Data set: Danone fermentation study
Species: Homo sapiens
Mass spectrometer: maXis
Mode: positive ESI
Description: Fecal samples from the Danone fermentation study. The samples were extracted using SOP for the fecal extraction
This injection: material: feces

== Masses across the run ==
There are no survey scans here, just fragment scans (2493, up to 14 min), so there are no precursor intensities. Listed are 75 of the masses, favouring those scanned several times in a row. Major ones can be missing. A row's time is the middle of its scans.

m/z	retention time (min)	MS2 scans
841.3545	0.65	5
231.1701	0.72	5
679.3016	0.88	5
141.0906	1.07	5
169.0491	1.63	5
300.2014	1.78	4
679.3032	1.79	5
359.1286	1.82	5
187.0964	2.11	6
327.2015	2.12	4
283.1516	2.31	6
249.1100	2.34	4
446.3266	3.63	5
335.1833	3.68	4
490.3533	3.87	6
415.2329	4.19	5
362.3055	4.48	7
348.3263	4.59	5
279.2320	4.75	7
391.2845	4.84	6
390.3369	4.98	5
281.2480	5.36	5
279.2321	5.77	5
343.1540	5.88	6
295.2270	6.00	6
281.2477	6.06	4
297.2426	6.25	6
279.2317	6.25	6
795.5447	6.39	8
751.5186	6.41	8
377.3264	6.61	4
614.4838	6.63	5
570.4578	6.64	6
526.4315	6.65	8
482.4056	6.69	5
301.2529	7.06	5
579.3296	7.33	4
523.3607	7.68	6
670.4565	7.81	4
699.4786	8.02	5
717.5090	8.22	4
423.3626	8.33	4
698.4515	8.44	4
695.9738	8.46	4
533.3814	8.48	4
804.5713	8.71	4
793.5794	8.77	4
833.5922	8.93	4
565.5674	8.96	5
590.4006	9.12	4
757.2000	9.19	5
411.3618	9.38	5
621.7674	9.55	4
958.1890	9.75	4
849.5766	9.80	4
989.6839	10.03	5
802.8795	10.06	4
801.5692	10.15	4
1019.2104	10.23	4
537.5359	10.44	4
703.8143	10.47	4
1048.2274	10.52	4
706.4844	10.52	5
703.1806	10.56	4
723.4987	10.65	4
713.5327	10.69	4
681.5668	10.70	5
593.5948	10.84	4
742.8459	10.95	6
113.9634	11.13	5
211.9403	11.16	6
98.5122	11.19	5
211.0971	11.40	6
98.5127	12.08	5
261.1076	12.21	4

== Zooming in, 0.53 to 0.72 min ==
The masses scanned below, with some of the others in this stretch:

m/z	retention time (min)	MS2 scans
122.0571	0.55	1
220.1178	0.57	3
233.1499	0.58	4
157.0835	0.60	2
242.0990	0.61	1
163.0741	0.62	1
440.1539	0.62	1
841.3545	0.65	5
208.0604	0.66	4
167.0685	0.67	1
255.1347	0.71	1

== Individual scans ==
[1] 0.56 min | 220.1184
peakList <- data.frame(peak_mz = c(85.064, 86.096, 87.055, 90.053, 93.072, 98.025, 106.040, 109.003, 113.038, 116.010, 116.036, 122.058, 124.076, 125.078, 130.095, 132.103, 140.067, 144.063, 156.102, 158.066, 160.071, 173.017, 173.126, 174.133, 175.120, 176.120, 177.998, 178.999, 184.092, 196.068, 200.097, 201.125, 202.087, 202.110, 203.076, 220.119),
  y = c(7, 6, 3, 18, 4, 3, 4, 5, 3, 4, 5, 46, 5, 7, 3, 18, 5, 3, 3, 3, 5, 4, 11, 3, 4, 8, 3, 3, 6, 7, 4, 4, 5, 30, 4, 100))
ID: Tentative composition C9H18NO5+.

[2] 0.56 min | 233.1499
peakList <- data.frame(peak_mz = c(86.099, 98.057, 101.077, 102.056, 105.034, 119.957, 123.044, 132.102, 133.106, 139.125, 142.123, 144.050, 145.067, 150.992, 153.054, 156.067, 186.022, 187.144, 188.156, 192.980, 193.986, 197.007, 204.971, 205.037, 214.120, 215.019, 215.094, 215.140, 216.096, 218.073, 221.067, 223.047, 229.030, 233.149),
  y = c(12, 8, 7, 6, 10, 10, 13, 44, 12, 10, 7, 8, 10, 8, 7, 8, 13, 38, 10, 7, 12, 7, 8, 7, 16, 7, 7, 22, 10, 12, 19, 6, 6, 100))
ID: C10H21N2O4+; most likely C10H20N2O4 as [M+H]+. No structure assigned.

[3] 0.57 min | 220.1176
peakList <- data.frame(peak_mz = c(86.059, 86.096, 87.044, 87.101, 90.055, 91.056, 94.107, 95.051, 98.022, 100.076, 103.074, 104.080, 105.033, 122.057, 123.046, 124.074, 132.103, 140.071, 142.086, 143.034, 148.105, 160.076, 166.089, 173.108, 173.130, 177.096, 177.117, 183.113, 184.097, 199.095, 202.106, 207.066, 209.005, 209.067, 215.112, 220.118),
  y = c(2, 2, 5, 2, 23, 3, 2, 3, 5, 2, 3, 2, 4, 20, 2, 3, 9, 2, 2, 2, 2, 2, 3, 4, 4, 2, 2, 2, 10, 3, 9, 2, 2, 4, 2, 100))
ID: [M+H]+ of C9H17NO5; best candidate, uncertain: pantothenic acid, CC(C)(CO)C(O)C(=O)NCCC(=O)O.
Peak assignments:
- m/z 86.096 C5H12N+
- m/z 87.044 C4H7O2+
- m/z 90.055 C3H8NO2+
- m/z 100.076 C5H10NO+
- m/z 105.033 C7H5O+
- m/z 142.086 C7H12NO2+ (loss of C2H6O3)
- m/z 143.034 C6H7O4+
- m/z 184.097 C9H14NO3+ (loss of 2 H2O)
- m/z 220.118 precursor
Possible structures for C9H17NO5 [M+H]+ (probability):
- pantothenic acid, CC(C)(CO)C(O)C(=O)NCCC(=O)O, p=0.58
- not listed, p=0.42

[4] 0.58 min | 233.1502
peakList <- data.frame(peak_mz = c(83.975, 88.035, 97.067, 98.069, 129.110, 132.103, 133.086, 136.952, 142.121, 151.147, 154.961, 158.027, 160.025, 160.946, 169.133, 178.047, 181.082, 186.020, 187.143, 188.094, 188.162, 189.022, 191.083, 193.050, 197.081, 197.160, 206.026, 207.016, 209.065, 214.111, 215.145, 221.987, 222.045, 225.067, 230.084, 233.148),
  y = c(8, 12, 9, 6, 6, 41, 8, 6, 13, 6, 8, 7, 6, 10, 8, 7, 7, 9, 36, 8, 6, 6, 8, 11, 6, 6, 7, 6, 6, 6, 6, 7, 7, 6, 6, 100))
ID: Ion formula C10H21N2O4+; adduct and structure open. This scan alone may not settle the call.

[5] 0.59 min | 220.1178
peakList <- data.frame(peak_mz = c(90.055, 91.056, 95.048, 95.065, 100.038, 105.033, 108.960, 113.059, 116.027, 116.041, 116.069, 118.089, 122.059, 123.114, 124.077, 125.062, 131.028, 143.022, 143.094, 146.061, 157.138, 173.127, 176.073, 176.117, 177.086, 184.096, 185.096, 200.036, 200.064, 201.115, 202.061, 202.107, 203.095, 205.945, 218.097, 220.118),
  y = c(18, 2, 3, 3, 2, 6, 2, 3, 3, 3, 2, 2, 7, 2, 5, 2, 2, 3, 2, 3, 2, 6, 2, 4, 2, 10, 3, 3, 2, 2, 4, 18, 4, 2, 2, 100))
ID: Ion formula C9H18NO5+; adduct and structure open.

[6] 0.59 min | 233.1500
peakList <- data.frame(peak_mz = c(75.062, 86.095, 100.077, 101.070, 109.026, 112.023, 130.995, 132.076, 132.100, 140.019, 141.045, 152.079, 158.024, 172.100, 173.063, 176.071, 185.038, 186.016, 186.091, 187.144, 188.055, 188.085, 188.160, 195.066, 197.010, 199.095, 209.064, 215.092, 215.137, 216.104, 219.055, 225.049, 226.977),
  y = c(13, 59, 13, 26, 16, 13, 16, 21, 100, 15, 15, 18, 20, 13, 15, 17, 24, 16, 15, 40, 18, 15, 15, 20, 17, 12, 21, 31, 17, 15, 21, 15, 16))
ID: Tentative composition C10H21N2O4+.

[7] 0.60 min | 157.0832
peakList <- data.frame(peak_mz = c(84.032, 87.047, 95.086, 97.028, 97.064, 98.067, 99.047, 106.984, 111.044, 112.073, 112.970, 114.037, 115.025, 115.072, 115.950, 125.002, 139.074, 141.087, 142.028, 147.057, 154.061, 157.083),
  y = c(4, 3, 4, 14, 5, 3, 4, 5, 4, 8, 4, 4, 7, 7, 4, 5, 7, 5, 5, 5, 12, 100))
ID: Neutral losses: C2H2O to 115.072. Low-mass fragments fit 111.044 C6H7O2+, 97.028 C5H5O2+. No formula scored well. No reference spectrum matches.

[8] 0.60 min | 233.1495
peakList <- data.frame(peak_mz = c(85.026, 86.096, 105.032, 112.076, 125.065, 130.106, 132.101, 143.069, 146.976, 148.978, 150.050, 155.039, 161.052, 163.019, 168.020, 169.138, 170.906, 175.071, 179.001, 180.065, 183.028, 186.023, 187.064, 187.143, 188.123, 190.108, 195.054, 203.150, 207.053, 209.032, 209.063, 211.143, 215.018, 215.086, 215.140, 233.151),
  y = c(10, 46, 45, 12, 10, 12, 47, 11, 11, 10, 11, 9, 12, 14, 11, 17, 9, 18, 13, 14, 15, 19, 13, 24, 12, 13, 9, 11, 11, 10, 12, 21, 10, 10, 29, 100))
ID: C10H21N2O4+; most likely C10H20N2O4 as [M+H]+. No structure assigned.

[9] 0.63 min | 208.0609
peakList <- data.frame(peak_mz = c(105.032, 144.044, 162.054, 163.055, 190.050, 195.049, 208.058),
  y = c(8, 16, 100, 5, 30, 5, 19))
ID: C10H10NO4+; most likely C10H9NO4 as [M+H]+. No structure assigned. This scan alone may not settle the call.
Peak assignments:
- m/z 105.032 C7H5O+
- m/z 144.044 C9H6NO+ (loss of CH2O2 + H2O)
- m/z 162.054 C9H8NO2+ (loss of CH2O2)
- m/z 190.050 C10H8NO3+ (loss of H2O)
- m/z 208.058 precursor

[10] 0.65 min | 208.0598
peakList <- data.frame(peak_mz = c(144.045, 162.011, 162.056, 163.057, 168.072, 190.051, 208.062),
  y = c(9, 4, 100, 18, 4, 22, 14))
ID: C10H10NO4+; most likely C10H9NO4 as [M+H]+. No structure assigned. This scan alone may not settle the call.
Peak assignments:
- m/z 162.056 C9H8NO2+ (loss of CH2O2)
- m/z 208.062 precursor

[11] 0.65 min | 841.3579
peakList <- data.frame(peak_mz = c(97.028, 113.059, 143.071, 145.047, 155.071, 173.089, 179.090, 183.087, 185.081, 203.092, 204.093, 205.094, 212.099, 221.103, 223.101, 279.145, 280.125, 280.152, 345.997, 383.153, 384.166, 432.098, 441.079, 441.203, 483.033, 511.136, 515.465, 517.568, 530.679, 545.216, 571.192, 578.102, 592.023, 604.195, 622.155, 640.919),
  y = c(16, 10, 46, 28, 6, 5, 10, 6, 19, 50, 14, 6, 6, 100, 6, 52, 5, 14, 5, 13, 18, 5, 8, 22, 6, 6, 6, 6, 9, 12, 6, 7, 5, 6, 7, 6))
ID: Low-mass fragments fit 113.059 C6H9O2+, 97.028 C5H5O2+. No formula scored well. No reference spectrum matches.

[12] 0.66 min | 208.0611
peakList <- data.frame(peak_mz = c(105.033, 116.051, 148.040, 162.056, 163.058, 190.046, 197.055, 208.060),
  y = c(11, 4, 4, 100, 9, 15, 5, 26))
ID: C10H10NO4+; most likely C10H9NO4 as [M+H]+. No structure assigned. This scan alone may not settle the call.
Peak assignments:
- m/z 105.033 C7H5O+
- m/z 148.040 C8H6NO2+ (loss of C2H4O2)
- m/z 162.056 C9H8NO2+ (loss of CH2O2)
- m/z 208.060 precursor

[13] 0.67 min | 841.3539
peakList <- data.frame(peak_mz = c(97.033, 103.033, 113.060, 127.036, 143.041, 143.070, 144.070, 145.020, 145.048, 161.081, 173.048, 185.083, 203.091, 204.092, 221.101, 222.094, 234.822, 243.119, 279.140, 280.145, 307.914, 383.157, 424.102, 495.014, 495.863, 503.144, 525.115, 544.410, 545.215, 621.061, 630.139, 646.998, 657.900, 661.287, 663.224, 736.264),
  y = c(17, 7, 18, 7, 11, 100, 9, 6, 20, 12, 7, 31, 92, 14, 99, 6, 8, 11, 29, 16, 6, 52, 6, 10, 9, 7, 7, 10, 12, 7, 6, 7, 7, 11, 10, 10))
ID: C33H61O24+; most likely C33H60O24 as [M+H]+. No structure assigned.
Peak assignments:
- m/z 113.060 C6H9O2+
- m/z 143.070 C7H11O3+
- m/z 161.081 C7H13O4+
- m/z 203.091 C9H15O5+
- m/z 221.101 C9H17O6+
- m/z 280.145 C19H20O2+•
- m/z 503.144 C14H31O19+

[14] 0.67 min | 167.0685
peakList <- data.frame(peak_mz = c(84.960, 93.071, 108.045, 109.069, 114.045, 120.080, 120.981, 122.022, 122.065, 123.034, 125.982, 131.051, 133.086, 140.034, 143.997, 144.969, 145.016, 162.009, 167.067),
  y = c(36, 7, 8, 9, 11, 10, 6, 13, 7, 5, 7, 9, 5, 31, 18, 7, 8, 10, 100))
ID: Reads as inorganic or metal-containing ion. This scan alone may not settle the call.

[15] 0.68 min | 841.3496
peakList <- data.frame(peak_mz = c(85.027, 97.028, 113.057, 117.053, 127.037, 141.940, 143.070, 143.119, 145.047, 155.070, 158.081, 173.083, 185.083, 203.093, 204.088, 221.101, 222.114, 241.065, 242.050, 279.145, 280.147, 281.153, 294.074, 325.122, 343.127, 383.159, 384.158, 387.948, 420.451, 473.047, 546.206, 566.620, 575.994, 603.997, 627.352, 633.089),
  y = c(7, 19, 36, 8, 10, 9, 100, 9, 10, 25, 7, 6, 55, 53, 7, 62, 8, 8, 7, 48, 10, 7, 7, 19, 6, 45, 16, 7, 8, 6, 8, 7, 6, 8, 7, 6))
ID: Low-mass fragments fit 158.081 C7H12NO3+, 155.070 C8H11O3+, 143.070 C7H11O3+, 97.028 C5H5O2+. No formula scored well. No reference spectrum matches.

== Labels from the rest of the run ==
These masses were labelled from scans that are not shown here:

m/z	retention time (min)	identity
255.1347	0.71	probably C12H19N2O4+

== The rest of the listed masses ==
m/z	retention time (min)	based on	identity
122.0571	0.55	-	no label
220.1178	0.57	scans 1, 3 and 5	tentatively pantothenic acid, C9H17NO5 [M+H]+
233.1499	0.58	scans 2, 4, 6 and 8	probably C10H20N2O4 [M+H]+
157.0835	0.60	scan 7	no label
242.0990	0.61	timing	probably [M+Na]+ of the molecule that gives 220.1178 (tentatively pantothenic acid)
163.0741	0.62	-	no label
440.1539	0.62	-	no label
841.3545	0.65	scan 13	probably C33H60O24 [M+H]+
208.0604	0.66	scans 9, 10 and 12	probably C10H9NO4 [M+H]+
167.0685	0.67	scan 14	probably an inorganic or metal-containing ion

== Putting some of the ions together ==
- At 0.57 min, 2 masses probably come from one molecule, tentatively pantothenic acid (C9H17NO5): 220.1178 [M+H]+ and 242.0990 [M+Na]+.